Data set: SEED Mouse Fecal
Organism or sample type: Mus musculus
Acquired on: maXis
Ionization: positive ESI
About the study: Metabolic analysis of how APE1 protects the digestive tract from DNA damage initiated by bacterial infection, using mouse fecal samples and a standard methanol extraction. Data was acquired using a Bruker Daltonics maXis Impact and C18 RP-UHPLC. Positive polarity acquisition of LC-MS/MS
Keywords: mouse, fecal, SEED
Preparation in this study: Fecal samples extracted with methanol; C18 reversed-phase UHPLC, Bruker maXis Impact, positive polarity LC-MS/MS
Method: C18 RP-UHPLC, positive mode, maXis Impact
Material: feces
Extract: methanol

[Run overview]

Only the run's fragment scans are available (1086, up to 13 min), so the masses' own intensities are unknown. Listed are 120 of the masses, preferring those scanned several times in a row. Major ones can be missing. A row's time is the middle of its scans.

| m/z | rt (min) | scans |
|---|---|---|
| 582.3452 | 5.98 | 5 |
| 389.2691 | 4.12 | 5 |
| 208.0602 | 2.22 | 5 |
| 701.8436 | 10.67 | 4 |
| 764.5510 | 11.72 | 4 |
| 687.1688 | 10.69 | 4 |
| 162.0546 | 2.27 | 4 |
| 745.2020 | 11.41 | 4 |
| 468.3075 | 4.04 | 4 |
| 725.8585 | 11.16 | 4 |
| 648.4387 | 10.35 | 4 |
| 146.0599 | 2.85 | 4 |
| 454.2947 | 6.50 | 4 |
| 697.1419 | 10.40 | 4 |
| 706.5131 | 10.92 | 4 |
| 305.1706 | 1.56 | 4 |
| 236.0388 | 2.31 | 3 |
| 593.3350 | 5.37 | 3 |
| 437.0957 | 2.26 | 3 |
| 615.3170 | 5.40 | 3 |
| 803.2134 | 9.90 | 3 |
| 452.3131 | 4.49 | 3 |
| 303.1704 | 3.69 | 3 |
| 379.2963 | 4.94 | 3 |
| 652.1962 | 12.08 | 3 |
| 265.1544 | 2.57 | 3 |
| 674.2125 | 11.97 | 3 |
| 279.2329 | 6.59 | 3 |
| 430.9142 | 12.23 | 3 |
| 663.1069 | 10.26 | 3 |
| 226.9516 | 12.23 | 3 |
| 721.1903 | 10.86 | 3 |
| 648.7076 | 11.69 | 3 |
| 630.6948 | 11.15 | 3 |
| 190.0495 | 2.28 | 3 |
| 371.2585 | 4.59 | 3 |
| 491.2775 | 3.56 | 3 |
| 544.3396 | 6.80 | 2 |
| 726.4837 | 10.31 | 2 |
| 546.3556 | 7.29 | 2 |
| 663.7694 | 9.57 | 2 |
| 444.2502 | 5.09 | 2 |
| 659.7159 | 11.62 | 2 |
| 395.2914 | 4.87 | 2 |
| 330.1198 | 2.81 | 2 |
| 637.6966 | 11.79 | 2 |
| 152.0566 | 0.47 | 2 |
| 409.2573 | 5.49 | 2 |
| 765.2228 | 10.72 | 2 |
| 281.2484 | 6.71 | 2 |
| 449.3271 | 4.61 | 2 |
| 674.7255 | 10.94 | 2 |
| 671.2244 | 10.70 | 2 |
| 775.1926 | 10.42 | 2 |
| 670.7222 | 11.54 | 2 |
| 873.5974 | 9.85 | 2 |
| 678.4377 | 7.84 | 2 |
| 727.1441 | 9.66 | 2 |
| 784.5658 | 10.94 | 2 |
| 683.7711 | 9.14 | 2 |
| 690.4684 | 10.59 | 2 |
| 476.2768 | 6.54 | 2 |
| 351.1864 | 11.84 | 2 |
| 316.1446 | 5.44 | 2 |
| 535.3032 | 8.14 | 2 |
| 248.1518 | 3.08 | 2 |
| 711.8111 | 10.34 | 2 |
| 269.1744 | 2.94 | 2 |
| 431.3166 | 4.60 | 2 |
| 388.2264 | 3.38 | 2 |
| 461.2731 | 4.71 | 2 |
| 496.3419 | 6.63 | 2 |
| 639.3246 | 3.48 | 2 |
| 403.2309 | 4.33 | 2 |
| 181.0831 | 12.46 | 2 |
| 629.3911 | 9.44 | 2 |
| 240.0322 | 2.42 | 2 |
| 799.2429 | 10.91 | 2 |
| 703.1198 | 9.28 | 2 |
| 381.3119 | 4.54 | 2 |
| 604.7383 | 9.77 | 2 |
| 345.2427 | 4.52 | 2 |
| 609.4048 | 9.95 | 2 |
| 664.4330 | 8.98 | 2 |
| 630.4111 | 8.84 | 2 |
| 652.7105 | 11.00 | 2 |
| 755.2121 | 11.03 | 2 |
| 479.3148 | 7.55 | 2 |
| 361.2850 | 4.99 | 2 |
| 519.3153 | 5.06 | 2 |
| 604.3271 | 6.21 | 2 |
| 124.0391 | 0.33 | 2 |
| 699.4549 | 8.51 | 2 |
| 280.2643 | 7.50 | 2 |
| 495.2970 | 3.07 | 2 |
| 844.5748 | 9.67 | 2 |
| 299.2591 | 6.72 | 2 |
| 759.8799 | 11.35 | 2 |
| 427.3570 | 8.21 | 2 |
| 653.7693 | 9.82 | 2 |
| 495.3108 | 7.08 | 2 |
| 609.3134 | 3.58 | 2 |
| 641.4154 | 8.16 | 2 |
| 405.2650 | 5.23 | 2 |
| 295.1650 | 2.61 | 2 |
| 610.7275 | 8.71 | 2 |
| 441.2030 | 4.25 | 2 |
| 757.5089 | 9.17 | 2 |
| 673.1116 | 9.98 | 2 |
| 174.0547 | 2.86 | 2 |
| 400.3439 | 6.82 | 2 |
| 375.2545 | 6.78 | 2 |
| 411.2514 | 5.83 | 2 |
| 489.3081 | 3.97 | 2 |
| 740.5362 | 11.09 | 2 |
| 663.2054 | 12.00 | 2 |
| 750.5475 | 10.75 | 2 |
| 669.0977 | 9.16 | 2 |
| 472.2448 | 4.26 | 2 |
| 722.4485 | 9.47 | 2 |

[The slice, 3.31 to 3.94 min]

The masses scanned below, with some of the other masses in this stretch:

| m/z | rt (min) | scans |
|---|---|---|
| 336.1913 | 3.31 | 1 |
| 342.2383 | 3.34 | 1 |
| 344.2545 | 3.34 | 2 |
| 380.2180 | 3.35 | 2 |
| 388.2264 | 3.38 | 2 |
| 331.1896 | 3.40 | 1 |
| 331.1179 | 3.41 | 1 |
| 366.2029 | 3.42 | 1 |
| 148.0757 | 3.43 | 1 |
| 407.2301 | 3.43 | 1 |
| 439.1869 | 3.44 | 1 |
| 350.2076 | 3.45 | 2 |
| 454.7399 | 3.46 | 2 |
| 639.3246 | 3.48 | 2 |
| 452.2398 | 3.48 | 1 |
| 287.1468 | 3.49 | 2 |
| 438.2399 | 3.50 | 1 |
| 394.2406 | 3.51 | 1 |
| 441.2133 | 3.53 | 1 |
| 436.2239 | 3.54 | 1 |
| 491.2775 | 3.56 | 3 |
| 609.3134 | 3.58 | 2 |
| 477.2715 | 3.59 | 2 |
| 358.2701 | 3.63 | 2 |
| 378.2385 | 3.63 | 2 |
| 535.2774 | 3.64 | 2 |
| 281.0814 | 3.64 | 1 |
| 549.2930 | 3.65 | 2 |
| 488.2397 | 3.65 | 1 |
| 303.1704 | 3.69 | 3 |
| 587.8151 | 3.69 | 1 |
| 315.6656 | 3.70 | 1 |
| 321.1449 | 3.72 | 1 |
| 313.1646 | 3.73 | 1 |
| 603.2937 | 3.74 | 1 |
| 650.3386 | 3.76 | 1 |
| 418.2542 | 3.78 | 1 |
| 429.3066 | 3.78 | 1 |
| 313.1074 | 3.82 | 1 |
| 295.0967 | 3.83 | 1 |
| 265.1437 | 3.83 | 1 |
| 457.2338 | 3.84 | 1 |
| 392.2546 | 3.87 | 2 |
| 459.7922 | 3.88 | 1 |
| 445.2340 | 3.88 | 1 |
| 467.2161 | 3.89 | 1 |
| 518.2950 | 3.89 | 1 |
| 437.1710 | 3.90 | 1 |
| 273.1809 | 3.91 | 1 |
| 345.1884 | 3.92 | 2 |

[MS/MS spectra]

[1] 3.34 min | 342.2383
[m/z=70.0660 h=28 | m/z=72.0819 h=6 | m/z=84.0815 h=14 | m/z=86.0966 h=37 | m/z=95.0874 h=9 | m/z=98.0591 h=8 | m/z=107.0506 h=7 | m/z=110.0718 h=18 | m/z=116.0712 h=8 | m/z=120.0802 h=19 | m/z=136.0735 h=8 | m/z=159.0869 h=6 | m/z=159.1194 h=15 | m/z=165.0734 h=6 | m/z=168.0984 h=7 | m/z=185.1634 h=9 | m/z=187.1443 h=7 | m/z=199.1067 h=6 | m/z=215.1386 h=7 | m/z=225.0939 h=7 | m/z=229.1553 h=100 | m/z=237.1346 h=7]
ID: Likely diprotin A, CCC(C)C(N)C(=O)N1CCCC1C(=O)NC(C(=O)O)C(C)CC or a close isomer (C17H31N3O4, [M+H]+). Estimated probability 0.80.
Ranked candidates for C17H31N3O4 [M+H]+:
  diprotin A, CCC(C)C(N)C(=O)N1CCCC1C(=O)NC(C(=O)O)C(C)CC, p=26%
  Ile-Ile-Pro, CCC(C)C(N)C(=O)NC(C(=O)N1CCCC1C(=O)O)C(C)CC, p=7%
  Leu-Pro-Ile, CCC(C)C(NC(=O)C1CCCN1C(=O)C(N)CC(C)C)C(=O)O, p=5%
  Ile-Pro-Leu, CCC(C)C(N)C(=O)N1CCCC1C(=O)NC(CC(C)C)C(=O)O, p=3%
  none of these, p=59%
Peak assignments:
  70.0660 C4H8N+
  72.0819 C4H10N+
  84.0815 C5H10N+
  86.0966 C5H12N+
  98.0591 C5H8NO+
  107.0506 C7H7O+
  110.0718 C5H8N3+
  116.0712 C5H10NO2+
  120.0802 C8H10N+
  168.0984 C4H14N3O4+ loss of C13H18
  185.1634 C10H21N2O+ loss of C7H11NO3
  187.1443 C9H19N2O2+ loss of C8H13NO2
  199.1067 C9H15N2O3+ loss of C8H17NO
  215.1386 C10H19N2O3+ loss of C7H13NO
  229.1553 C11H21N2O3+ loss of C6H11NO

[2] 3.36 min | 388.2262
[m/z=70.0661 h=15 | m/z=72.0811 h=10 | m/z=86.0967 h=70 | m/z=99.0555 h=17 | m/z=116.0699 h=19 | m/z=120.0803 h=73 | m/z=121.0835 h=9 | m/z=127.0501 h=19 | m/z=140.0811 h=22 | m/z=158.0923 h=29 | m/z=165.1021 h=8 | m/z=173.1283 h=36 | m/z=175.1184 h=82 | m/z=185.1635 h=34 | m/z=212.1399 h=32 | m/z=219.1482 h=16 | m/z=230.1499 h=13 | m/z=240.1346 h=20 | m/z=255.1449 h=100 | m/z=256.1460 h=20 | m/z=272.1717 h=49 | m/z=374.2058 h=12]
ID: Low-mass fragments fit 116.0699 C5H10NO2+, 99.0555 C4H7N2O+, 86.0967 C5H12N+, 72.0811 C4H10N+, 70.0661 C4H8N+.

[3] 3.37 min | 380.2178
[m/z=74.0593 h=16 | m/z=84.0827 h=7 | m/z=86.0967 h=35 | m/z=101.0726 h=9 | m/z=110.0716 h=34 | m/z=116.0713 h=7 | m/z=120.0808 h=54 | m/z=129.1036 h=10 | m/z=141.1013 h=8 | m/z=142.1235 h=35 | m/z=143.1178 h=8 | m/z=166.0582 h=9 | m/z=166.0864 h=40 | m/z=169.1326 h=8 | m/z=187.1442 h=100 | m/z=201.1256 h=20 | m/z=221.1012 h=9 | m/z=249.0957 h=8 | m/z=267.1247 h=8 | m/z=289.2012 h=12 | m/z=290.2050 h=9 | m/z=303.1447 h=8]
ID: Likely formula C19H29N3O5 ([M+H]+, ion C19H30N3O5+). Estimated probability 0.85.
Ranked candidates for C19H29N3O5 [M+H]+:
  Thr-Leu-Phe, CC(C)CC(NC(=O)C(N)C(C)O)C(=O)NC(Cc1ccccc1)C(=O)O, p=23%
  Thr-Ile-Phe, CCC(C)C(NC(=O)C(N)C(C)O)C(=O)NC(Cc1ccccc1)C(=O)O, p=23%
  none of these, p=54%
Peak assignments:
  74.0593 C3H8NO+
  86.0967 C5H12N+
  110.0716 C5H8N3+
  116.0713 C5H10NO2+
  120.0808 C8H10N+
  129.1036 C6H13N2O+
  141.1013 C7H13N2O+
  142.1235 C8H16NO+
  143.1178 C7H15N2O+
  166.0864 C9H12NO2+
  169.1326 C9H17N2O+
  187.1442 C9H19N2O2+ loss of C10H11NO3
  267.1247 C14H19O5+ loss of C5H11N3

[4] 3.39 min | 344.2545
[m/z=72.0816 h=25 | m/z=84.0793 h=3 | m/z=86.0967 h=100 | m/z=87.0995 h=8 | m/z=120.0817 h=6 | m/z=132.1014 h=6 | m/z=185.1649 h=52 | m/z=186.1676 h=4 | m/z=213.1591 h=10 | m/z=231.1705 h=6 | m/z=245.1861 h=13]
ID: Likely formula C17H33N3O4 ([M+H]+, ion C17H34N3O4+). Estimated probability 0.97. Likely class: Polypeptides.
Ranked candidates for C17H33N3O4 [M+H]+:
  Val-Ile-Ile, CCC(C)C(NC(=O)C(NC(=O)C(N)C(C)C)C(C)CC)C(=O)O, p=6%
  Val-Ile-Leu, CCC(C)C(NC(=O)C(N)C(C)C)C(=O)NC(CC(C)C)C(=O)O, p=4%
  Val-Leu-Ile, CCC(C)C(NC(=O)C(CC(C)C)NC(=O)C(N)C(C)C)C(=O)O, p=3%
  none of these, p=87%
Peak assignments:
  72.0816 C4H10N+
  86.0967 C5H12N+
  120.0817 C8H10N+
  132.1014 C6H14NO2+
  185.1649 C10H21N2O+ loss of C7H13NO3
  213.1591 C11H21N2O2+ loss of C6H13NO2
  231.1705 C11H23N2O3+ loss of C6H11NO
  245.1861 C12H25N2O3+ loss of C5H9NO

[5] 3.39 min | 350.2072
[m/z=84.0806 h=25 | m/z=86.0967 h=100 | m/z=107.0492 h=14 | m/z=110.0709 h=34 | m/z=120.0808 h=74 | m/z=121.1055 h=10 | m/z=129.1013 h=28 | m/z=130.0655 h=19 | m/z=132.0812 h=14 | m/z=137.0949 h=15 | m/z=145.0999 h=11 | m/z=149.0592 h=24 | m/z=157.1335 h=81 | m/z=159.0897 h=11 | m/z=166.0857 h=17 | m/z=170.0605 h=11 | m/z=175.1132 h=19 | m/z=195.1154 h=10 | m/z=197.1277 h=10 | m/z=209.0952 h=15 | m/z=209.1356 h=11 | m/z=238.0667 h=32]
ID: [M+H]+ of C18H27N3O4; a weak lead is Ala-Leu-Phe, CC(C)CC(NC(=O)C(C)N)C(=O)NC(Cc1ccccc1)C(=O)O or something close to it. This scan alone may not settle the call. Estimated probability 0.51.
Ranked candidates for C18H27N3O4 [M+H]+:
  Ala-Leu-Phe, CC(C)CC(NC(=O)C(C)N)C(=O)NC(Cc1ccccc1)C(=O)O, p=9%
  Ala-Ile-Phe, CCC(C)C(NC(=O)C(C)N)C(=O)NC(Cc1ccccc1)C(=O)O, p=6%
  Leu-Ala-Phe, CC(C)CC(N)C(=O)NC(C)C(=O)NC(Cc1ccccc1)C(=O)O, p=6%
  none of these, p=79%
Peak assignments:
  84.0806 C5H10N+
  86.0967 C5H12N+
  107.0492 C7H7O+
  110.0709 C5H8N3+
  120.0808 C8H10N+
  129.1013 C6H13N2O+
  130.0655 C9H8N+
  132.0812 C9H10N+
  145.0999 C11H13+
  149.0592 C9H9O2+
  157.1335 C8H17N2O+ loss of C10H11NO3
  166.0857 C9H12NO2+ loss of C9H16N2O2
  170.0605 C11H8NO+
  175.1132 C12H15O+ loss of C6H13N3O3
  195.1154 C15H15+
  197.1277 C10H17N2O2+ loss of C8H11NO2
  209.0952 C15H13O+

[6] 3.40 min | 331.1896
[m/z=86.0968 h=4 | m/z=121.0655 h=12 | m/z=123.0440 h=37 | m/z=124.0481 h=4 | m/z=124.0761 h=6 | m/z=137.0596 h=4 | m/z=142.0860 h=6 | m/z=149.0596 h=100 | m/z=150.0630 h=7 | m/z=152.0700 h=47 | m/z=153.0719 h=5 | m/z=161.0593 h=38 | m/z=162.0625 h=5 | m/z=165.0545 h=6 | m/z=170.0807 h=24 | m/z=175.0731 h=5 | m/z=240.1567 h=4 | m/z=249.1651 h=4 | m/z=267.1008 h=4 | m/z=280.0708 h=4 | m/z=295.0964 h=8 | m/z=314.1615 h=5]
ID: Ion formula probably C20H27O4+. This scan alone may not settle the call. Estimated probability 0.82.
Peak assignments:
  121.0655 C8H9O+
  123.0440 C7H7O2+
  149.0596 C9H9O2+ loss of C11H18O2
  161.0593 C10H9O2+ loss of C10H18O2
  165.0545 C9H9O3+ loss of C11H18O

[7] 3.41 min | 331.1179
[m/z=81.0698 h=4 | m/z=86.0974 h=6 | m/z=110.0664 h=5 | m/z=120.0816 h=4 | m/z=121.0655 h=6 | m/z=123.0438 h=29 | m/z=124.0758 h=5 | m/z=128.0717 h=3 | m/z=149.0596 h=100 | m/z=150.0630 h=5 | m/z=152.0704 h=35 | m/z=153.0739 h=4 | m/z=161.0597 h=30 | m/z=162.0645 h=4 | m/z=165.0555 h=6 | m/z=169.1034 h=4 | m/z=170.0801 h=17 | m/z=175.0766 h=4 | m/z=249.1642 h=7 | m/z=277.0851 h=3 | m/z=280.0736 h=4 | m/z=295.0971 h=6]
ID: Ion formula probably C18H19O6+. This scan alone may not settle the call. Estimated probability 0.77.
Peak assignments:
  121.0655 C8H9O+
  123.0438 C7H7O2+
  149.0596 C9H9O2+ loss of C9H10O4
  161.0597 C10H9O2+ loss of C8H10O4
  165.0555 C9H9O3+ loss of C9H10O3
  295.0971 C18H15O4+ loss of 2 H2O

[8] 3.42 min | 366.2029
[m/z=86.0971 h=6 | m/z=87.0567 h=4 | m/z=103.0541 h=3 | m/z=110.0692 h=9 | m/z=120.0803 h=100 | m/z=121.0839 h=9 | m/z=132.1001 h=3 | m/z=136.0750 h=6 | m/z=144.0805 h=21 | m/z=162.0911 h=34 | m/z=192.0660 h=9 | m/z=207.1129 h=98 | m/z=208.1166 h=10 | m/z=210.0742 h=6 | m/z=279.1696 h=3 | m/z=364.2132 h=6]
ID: Likely formula C18H27N3O5 ([M+H]+, ion C18H28N3O5+). Estimated probability 0.98. Likely class: Polypeptides.
Ranked candidates for C18H27N3O5 [M+H]+:
  Ser-Phe-Leu, CC(C)CC(NC(=O)C(Cc1ccccc1)NC(=O)C(N)CO)C(=O)O, p=23%
  Ser-Phe-Ile, CCC(C)C(NC(=O)C(Cc1ccccc1)NC(=O)C(N)CO)C(=O)O, p=15%
  none of these, p=62%
Peak assignments:
  86.0971 C5H12N+
  120.0803 C8H10N+
  136.0750 C8H10NO+
  144.0805 C10H10N+
  162.0911 C10H12NO+
  192.0660 C10H10NO3+ loss of C8H18N2O2
  207.1129 C11H15N2O2+ loss of C7H13NO3

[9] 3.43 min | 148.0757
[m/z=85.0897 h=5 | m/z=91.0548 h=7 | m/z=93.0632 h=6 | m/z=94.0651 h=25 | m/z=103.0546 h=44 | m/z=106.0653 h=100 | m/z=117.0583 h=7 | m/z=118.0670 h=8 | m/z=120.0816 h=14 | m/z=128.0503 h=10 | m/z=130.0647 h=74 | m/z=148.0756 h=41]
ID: Likely O=C1CCc2ccccc2N1 (C9H9NO, [M+H]+). Estimated probability 0.81. Likely class: Quinolines and derivatives.
Ranked candidates for C9H9NO [M+H]+:
  O=C1CCc2ccccc2N1, p=81%
  none of these, p=19%
Peak assignments:
  91.0548 C7H7+ benzyl/tropylium
  94.0651 C6H8N+ loss of C3H2O
  103.0546 C8H7+ loss of CH3NO
  106.0653 C7H8N+ loss of C2H2O
  120.0816 C8H10N+ loss of CO
  130.0647 C9H8N+ loss of H2O
  148.0756 C9H10NO+ (precursor)

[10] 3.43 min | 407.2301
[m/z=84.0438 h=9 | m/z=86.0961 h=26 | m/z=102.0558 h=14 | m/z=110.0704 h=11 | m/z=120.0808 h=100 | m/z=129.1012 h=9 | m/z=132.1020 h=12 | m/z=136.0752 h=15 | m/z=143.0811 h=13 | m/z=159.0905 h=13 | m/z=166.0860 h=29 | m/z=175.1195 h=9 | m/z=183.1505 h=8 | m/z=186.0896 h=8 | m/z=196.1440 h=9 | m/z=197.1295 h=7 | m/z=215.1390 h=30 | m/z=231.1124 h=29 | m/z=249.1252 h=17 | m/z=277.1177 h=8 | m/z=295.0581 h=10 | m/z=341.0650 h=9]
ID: [M+H]+ of C20H30N4O5; a weak lead is Gln-Leu-Phe, CC(C)CC(NC(=O)C(N)CCC(N)=O)C(=O)NC(Cc1ccccc1)C(=O)O or something close to it. Estimated probability 0.52. Likely class: Polypeptides.
Peak assignments:
  84.0438 C4H6NO+
  86.0961 C5H12N+
  102.0558 C4H8NO2+
  110.0704 C5H8N3+
  120.0808 C8H10N+
  129.1012 C6H13N2O+
  132.1020 C6H14NO2+
  136.0752 C8H10NO+
  143.0811 C6H11N2O2+
  159.0905 C10H11N2+
  166.0860 C9H12NO2+
  175.1195 C6H15N4O2+
  183.1505 C10H19N2O+
  196.1440 C10H18N3O+
  197.1295 C10H17N2O2+
  215.1390 C10H19N2O3+ loss of C10H12N2O2
  231.1124 C13H15N2O2+ loss of C7H16N2O3
  249.1252 C13H17N2O3+ loss of C7H14N2O2
  277.1177 C14H17N2O4+ loss of C6H14N2O

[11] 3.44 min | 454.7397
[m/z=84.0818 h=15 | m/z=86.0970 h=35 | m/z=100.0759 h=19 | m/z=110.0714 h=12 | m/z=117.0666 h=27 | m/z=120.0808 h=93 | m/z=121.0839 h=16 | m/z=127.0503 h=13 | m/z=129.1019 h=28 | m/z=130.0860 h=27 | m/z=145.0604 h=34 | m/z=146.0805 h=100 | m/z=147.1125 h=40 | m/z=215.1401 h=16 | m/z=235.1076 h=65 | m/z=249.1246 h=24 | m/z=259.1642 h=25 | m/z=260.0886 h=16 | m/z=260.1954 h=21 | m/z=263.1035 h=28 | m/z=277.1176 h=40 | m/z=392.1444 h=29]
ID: Low-mass fragments fit 146.0805 C6H12NO3+, 120.0808 C8H10N+, 86.0970 C5H12N+, 84.0818 C5H10N+.

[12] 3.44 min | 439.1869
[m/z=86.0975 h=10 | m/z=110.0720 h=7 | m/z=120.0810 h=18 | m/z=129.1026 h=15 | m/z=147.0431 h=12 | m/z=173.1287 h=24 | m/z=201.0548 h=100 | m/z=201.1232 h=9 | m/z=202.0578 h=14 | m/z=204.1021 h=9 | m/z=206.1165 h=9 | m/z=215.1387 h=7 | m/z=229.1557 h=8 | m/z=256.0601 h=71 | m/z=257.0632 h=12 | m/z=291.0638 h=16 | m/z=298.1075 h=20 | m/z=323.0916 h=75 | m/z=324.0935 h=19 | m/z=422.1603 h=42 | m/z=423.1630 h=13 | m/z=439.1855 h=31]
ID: Likely formula C24H26N2O6 ([M+H]+, ion C24H27N2O6+). Estimated probability 0.83.
Peak assignments:
  86.0975 C5H12N+
  120.0810 C8H10N+
  129.1026 C6H13N2O+
  147.0431 C9H7O2+
  173.1287 C8H17N2O2+
  201.0548 C12H9O3+
  201.1232 C9H17N2O3+
  204.1021 C12H14NO2+
  206.1165 C12H16NO2+
  215.1387 C10H19N2O3+
  256.0601 C14H10NO4+ loss of C10H17NO2
  298.1075 C17H16NO4+ loss of C7H11NO2
  323.0916 C19H15O5+ loss of C5H12N2O
  422.1603 C24H24NO6+ loss of NH3
  439.1855 C24H27N2O6+ (precursor)

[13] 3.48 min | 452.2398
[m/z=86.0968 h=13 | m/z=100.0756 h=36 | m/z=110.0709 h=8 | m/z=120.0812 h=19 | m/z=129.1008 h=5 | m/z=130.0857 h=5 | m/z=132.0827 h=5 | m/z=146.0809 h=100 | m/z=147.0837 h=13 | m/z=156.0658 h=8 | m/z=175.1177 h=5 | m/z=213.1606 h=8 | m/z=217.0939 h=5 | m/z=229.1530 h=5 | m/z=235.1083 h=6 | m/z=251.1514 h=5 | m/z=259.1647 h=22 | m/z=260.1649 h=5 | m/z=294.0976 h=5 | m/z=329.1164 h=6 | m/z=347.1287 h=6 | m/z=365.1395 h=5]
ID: Likely formula C22H33N3O7 ([M+H]+, ion C22H34N3O7+). Estimated probability 0.84. Likely class: Carboxylic acids and derivatives. This scan alone may not settle the call.
Peak assignments:
  86.0968 C5H12N+
  100.0756 C5H10NO+
  110.0709 C5H8N3+
  120.0812 C8H10N+
  130.0857 C6H12NO2+
  146.0809 C6H12NO3+
  156.0658 C7H10NO3+
  213.1606 C11H21N2O2+
  229.1530 C11H21N2O3+
  235.1083 C12H15N2O3+
  259.1647 C12H23N2O4+ loss of C10H11NO3
  260.1649 C16H22NO2+ loss of C6H12N2O5
  294.0976 C14H16NO6+ loss of C8H18N2O

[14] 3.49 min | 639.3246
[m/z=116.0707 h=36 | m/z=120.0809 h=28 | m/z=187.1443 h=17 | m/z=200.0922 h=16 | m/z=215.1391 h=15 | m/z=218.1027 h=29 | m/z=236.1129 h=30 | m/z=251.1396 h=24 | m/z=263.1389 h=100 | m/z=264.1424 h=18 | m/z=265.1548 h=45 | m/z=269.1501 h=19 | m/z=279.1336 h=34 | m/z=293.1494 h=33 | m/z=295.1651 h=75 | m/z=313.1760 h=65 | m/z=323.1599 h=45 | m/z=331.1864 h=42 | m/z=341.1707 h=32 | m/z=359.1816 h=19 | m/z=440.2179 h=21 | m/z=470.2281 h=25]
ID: Ion formula probably C30H47N4O11+. Estimated probability 0.64.
Ranked candidates for C30H46N4O11 [M+H]+:
  CC(C)CC(NC(=O)C(NCC(=O)C(O)C(O)C(O)CO)C(C)O)C(=O)NC(Cc1ccccc1)C(=O)N1CCCC1C(=O)O (in silico), p=14%
  none of these, p=86%
Peak assignments:
  116.0707 C5H10NO2+
  120.0809 C8H10N+
  187.1443 C9H19N2O2+
  200.0922 C9H14NO4+
  215.1391 C10H19N2O3+
  218.1027 C9H16NO5+
  236.1129 C9H18NO6+
  251.1396 C13H19N2O3+
  263.1389 C14H19N2O3+
  265.1548 C14H21N2O3+
  269.1501 C13H21N2O4+
  279.1336 C14H19N2O4+
  293.1494 C15H21N2O4+
  295.1651 C15H23N2O4+
  313.1760 C15H25N2O5+
  323.1599 C16H23N2O5+
  331.1864 C15H27N2O6+
  341.1707 C16H25N2O6+
  359.1816 C16H27N2O7+

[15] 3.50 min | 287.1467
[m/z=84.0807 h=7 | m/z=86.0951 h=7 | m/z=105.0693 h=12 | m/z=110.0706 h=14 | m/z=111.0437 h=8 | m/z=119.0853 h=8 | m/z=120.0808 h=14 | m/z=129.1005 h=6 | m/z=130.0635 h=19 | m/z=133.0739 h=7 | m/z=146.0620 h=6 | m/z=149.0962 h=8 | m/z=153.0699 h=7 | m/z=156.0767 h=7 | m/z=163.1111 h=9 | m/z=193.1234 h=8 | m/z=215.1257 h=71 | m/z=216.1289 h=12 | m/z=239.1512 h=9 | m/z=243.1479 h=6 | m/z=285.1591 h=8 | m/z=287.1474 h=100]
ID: Low-mass fragments fit 86.0951 C5H12N+, 84.0807 C5H10N+.

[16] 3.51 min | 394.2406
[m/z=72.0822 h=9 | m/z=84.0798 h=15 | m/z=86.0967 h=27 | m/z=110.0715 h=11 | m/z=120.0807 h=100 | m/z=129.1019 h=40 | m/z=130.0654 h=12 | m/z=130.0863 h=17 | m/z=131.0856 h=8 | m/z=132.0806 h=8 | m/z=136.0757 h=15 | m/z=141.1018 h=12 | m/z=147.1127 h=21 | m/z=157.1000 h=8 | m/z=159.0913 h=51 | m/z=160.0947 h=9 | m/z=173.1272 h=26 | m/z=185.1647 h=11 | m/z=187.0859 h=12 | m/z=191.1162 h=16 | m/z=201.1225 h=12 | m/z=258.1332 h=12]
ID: Ion formula probably C17H36N3O5S+. Another ion of the same compound would help confirm this. Estimated probability 0.52.
Peak assignments:
  72.0822 C4H10N+
  84.0798 C5H10N+
  86.0967 C5H12N+
  110.0715 C5H8N3+
  120.0807 C8H10N+
  129.1019 C6H13N2O+
  130.0654 C9H8N+
  130.0863 C6H12NO2+
  131.0856 C10H11+
  132.0806 C9H10N+
  136.0757 C8H10NO+
  141.1018 C7H13N2O+
  147.1127 C6H15N2O2+
  157.1000 C12H13+
  159.0913 C10H11N2+
  173.1272 C8H17N2O2+
  185.1647 C10H21N2O+
  187.0859 C11H11N2O+
  201.1225 C9H17N2O3+ loss of C8H19NO2S
  258.1332 C12H20NO5+

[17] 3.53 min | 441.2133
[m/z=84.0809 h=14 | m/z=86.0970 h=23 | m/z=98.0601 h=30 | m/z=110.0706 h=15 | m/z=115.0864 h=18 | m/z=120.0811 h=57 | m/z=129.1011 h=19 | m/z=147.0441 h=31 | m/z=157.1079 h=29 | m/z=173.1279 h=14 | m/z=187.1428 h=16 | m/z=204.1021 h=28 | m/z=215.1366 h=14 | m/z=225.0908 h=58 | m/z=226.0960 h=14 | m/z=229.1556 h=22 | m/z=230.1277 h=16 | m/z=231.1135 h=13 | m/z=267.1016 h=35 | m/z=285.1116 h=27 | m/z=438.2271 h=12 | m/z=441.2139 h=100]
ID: Low-mass fragments fit 120.0811 C8H10N+, 115.0864 C5H11N2O+, 86.0970 C5H12N+, 84.0809 C5H10N+. Formula candidates: C23H29N4O5+ 0.08.

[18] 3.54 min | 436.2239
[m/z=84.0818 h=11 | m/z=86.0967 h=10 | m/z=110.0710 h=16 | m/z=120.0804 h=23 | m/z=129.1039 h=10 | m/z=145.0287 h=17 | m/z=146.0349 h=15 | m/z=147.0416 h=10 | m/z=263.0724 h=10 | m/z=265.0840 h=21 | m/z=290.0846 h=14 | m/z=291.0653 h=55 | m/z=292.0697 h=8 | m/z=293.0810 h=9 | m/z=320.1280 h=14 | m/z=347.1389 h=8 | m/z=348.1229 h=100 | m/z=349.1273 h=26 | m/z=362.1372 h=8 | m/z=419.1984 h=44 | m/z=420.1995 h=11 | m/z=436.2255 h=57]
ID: Likely formula C25H29N3O4 ([M+H]+, ion C25H30N3O4+). Estimated probability 0.86.
Ranked candidates for C25H29N3O4 [M+H]+:
  Cadabicine, O=C1C=Cc2ccc(O)c(c2)Oc2ccc(cc2)C=CC(=O)NCCCNCCCCN1, p=22%
  O=C1C=Cc2ccc(cc2)Oc2cc(ccc2O)C=CC(=O)NCCCNCCCCN1 (in silico), p=6%
  none of these, p=72%
Peak assignments:
  84.0818 C5H10N+
  86.0967 C5H12N+
  110.0710 C5H8N3+
  120.0804 C8H10N+
  129.1039 C6H13N2O+
  145.0287 C9H5O2+
  146.0349 C7H4N3O+
  147.0416 C4H7N2O4+
  263.0724 C17H11O3+ loss of C8H19N3O
  291.0653 C18H11O4+ loss of C7H19N3
  293.0810 C18H13O4+ loss of C7H17N3
  320.1280 C20H18NO3+ loss of C5H12N2O
  347.1389 C21H19N2O3+ loss of C4H11NO
  348.1229 C21H18NO4+ loss of C4H12N2
  362.1372 C22H20NO4+ loss of C3H10N2
  419.1984 C25H27N2O4+ loss of NH3
  436.2255 C25H30N3O4+ (precursor)

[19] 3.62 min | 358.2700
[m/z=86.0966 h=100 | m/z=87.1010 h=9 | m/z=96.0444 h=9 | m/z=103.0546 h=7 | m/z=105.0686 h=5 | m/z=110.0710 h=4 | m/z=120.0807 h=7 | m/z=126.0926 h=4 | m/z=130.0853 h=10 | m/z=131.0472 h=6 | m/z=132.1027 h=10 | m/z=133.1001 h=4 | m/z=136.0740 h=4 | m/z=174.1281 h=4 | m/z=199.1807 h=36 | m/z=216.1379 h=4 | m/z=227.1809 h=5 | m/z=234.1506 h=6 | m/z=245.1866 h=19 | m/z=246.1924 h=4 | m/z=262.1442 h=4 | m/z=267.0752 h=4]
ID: Likely formula C18H35N3O4 ([M+H]+, ion C18H36N3O4+). This scan alone may not settle the call. Estimated probability 0.92.
Ranked candidates for C18H35N3O4 [M+H]+:
  Leu-leu-leu, CC(C)CC(N)C(=O)NC(CC(C)C)C(=O)NC(CC(C)C)C(=O)O, p=12%
  Leu-Leu-Ile, CCC(C)C(NC(=O)C(CC(C)C)NC(=O)C(N)CC(C)C)C(=O)O, p=3%
  Ile-Ile-Ile, CCC(C)C(N)C(=O)NC(C(=O)NC(C(=O)O)C(C)CC)C(C)CC, p=3%
  none of these, p=82%
Peak assignments:
  86.0966 C5H12N+
  96.0444 C5H6NO+
  103.0546 C8H7+
  105.0686 C8H9+
  110.0710 C5H8N3+
  120.0807 C8H10N+
  126.0926 C7H12NO+
  130.0853 C6H12NO2+
  132.1027 C6H14NO2+
  174.1281 C12H16N+
  199.1807 C11H23N2O+ loss of C7H13NO3
  227.1809 C17H23+
  245.1866 C12H25N2O3+ loss of C6H11NO

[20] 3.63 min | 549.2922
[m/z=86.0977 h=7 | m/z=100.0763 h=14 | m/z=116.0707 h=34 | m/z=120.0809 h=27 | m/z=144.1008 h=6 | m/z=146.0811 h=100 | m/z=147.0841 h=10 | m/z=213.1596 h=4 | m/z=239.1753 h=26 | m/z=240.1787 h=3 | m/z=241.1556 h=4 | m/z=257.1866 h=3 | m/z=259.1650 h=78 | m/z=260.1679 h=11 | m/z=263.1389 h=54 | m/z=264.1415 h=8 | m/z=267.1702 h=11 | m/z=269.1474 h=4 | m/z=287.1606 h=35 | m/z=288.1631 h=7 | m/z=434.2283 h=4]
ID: Ion formula probably C27H41N4O8+. Estimated probability 0.63.
Peak assignments:
  86.0977 C5H12N+
  100.0763 C5H10NO+
  116.0707 C5H10NO2+
  120.0809 C8H10N+
  146.0811 C6H12NO3+
  239.1753 C13H23N2O2+
  241.1556 C12H21N2O3+
  259.1650 C12H23N2O4+
  263.1389 C14H19N2O3+
  267.1702 C14H23N2O3+
  287.1606 C13H23N2O5+

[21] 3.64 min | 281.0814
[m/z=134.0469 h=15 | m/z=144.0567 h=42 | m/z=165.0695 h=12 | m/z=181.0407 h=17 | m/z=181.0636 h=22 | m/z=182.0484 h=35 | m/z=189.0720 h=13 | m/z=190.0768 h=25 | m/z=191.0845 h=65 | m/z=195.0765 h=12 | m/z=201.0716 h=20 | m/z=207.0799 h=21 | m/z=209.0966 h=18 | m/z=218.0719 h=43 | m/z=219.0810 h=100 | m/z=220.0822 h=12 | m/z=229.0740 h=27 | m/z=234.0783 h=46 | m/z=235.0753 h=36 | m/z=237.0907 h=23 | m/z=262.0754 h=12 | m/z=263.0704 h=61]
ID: Likely formula C17H12O4 ([M+H]+, ion C17H13O4+). Estimated probability 0.96. Likely class: Naphthalenes.
Peak assignments:
  165.0695 C13H9+ loss of C4H4O4
  181.0636 C13H9O+ loss of C4H4O3
  191.0845 C15H11+ loss of C2H2O4
  201.0716 C16H9+ loss of CH4O4
  207.0799 C15H11O+ loss of C2H2O3
  209.0966 C15H13O+ loss of C2O3
  219.0810 C16H11O+ loss of CH2O3
  235.0753 C16H11O2+ loss of CH2O2
  237.0907 C16H13O2+ loss of CO2
  263.0704 C17H11O3+ loss of H2O

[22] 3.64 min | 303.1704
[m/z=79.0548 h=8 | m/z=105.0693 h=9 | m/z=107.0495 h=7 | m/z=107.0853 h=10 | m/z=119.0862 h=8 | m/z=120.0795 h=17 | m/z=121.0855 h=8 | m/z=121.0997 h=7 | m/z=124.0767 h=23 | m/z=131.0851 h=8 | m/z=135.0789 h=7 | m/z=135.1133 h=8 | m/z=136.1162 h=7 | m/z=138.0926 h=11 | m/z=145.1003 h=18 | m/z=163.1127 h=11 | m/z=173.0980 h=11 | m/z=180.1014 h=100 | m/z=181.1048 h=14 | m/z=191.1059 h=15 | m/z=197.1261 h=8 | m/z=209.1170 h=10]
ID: Likely formula C17H22N2O3 ([M+H]+, ion C17H23N2O3+). This scan alone may not settle the call. Estimated probability 0.77.
Peak assignments:
  79.0548 C6H7+
  105.0693 C8H9+ loss of C9H14N2O3
  107.0495 C7H7O+ loss of C10H16N2O2
  107.0853 C8H11+ loss of C9H12N2O3
  119.0862 C9H11+ loss of C8H12N2O3
  120.0795 C8H10N+ loss of C9H13NO3
  124.0767 C7H10NO+ loss of C10H13NO2
  131.0851 C10H11+ loss of C7H12N2O3
  135.1133 C5H15N2O2+ loss of C12H8O
  138.0926 C8H12NO+ loss of C9H11NO2
  145.1003 C11H13+ loss of C6H10N2O3
  163.1127 C11H15O+ loss of C6H8N2O2
  180.1014 C10H14NO2+ loss of C7H9NO
  191.1059 C12H15O2+ loss of C5H8N2O
  209.1170 C12H17O3+ loss of C5H6N2

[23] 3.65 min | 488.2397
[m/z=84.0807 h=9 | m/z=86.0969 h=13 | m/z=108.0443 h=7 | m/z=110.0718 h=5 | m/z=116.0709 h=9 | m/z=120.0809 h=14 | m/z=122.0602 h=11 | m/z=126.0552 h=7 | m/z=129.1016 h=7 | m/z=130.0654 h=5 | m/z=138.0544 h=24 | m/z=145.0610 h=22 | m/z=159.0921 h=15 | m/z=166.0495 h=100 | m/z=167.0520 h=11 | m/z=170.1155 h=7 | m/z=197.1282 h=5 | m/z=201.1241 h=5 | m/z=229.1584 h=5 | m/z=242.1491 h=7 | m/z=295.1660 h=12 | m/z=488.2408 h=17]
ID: Low-mass fragments fit 130.0654 C9H8N+, 120.0809 C8H10N+, 116.0709 C5H10NO2+, 86.0969 C5H12N+, 84.0807 C5H10N+.

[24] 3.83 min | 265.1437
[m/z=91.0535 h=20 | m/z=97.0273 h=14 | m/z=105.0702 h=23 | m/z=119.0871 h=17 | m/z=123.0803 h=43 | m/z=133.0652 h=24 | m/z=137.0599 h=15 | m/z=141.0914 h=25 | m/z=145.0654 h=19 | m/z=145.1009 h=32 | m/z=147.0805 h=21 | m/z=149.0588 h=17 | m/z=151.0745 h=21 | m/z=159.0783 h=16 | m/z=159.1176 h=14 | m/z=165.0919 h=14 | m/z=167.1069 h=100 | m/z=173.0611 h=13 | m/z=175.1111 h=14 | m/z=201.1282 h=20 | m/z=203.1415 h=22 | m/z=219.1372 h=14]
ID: Ion formula C15H21O4+; adduct and structure open. Estimated probability 1.00.
Peak assignments:
  91.0535 C7H7+ loss of C8H14O4
  97.0273 C5H5O2+ loss of C10H16O2
  105.0702 C8H9+ loss of C7H12O4
  119.0871 C9H11+ loss of C6H10O4
  123.0803 C8H11O+ loss of C7H10O3
  133.0652 C9H9O+ loss of C6H12O3
  137.0599 C8H9O2+ loss of C7H12O2
  141.0914 C8H13O2+ loss of C7H8O2
  145.0654 C10H9O+ loss of C5H12O3
  145.1009 C11H13+ loss of C4H8O4
  147.0805 C10H11O+ loss of C5H10O3
  149.0588 C9H9O2+ loss of C6H12O2
  151.0745 C9H11O2+ loss of C6H10O2
  159.1176 C12H15+ loss of C3H6O4
  165.0919 C10H13O2+ loss of C5H8O2
  167.1069 C10H15O2+ loss of C5H6O2
  175.1111 C12H15O+ loss of C3H6O3
  201.1282 C14H17O+ loss of CH2O2 + H2O
  203.1415 C14H19O+ loss of CH2O3
  219.1372 C14H19O2+ loss of CH2O2

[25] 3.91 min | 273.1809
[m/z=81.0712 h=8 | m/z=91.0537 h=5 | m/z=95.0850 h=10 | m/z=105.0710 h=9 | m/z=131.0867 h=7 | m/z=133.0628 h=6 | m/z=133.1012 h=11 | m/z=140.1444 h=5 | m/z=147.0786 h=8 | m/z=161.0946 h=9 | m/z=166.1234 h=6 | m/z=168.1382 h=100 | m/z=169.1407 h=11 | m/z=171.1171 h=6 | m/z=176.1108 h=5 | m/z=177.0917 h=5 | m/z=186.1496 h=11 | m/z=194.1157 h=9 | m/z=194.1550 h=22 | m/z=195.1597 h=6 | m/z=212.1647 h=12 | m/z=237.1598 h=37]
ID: Neutral losses: 2 H2O to 237.1598. Low-mass fragments fit 140.1444 C9H18N+, 133.1012 C10H13+, 81.0712 C6H9+. Formula candidates: C13H25N2O4+ 0.46.

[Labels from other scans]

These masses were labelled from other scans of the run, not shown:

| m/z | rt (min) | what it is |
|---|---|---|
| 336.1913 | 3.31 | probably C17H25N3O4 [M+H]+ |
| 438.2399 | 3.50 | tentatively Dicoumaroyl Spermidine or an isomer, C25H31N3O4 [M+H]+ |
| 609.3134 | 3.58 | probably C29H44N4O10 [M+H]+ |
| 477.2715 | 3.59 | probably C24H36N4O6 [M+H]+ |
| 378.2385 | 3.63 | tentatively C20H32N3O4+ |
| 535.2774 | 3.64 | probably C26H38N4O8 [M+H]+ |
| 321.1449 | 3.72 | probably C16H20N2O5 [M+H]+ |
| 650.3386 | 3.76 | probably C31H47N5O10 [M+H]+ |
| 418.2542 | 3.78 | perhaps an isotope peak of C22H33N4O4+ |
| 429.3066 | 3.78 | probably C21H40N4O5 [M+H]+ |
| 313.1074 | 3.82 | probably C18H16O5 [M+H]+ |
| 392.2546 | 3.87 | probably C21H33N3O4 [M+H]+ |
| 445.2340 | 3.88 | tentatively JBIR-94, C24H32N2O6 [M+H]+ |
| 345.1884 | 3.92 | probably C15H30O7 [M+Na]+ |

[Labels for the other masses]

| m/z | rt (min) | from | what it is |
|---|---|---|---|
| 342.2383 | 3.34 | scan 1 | likely diprotin A or an isomer, C17H31N3O4 [M+H]+ |
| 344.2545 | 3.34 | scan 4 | probably C17H33N3O4 [M+H]+ |
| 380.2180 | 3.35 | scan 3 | probably C19H29N3O5 [M+H]+ |
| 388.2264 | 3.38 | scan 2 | unassigned |
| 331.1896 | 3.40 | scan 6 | tentatively C20H27O4+ |
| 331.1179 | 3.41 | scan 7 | tentatively C18H19O6+ |
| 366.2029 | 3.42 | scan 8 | probably C18H27N3O5 [M+H]+ |
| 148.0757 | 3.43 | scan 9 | likely O=C1CCc2ccccc2N1, C9H9NO [M+H]+ |
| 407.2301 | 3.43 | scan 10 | tentatively Gln-Leu-Phe or an isomer, C20H30N4O5 [M+H]+ |
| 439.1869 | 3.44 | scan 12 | probably C24H26N2O6 [M+H]+ |
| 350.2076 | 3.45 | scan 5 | tentatively Ala-Leu-Phe or an isomer, C18H27N3O4 [M+H]+ |
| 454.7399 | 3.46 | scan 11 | unassigned |
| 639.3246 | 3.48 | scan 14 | tentatively C30H47N4O11+ |
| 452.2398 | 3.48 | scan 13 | probably C22H33N3O7 [M+H]+ |
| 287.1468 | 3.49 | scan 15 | unassigned |
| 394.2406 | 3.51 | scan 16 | tentatively C17H36N3O5S+ |
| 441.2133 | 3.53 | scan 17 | unassigned |
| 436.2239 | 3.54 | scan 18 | probably C25H29N3O4 [M+H]+ |
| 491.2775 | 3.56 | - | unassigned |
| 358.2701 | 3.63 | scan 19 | probably C18H35N3O4 [M+H]+ |
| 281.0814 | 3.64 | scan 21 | probably C17H12O4 [M+H]+ |
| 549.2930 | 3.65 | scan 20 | tentatively C27H41N4O8+ |
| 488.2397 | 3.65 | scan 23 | unassigned |
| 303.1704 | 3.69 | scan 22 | probably C17H22N2O3 [M+H]+ |
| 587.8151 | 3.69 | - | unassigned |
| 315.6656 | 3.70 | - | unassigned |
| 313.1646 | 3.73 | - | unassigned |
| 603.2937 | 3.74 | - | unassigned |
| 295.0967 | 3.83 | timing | probably [M+H-H2O]+ of the molecule that gives 313.1074 (C18H16O5) |
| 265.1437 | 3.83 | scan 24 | C15H21O4+ |
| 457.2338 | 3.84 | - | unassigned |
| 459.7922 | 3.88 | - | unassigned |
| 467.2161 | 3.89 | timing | probably [M+Na]+ of the molecule that gives 445.2340 (tentatively JBIR-94) |
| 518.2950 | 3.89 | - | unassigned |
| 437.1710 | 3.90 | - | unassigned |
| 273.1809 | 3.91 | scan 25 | unassigned |

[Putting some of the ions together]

- At 3.82 min, 2 masses probably come from one molecule, C18H16O5: 313.1074 [M+H]+ and 295.0967 [M+H-H2O]+.
- At 3.88 min, 2 masses probably come from one molecule, tentatively JBIR-94 (C24H32N2O6): 445.2340 [M+H]+ and 467.2161 [M+Na]+.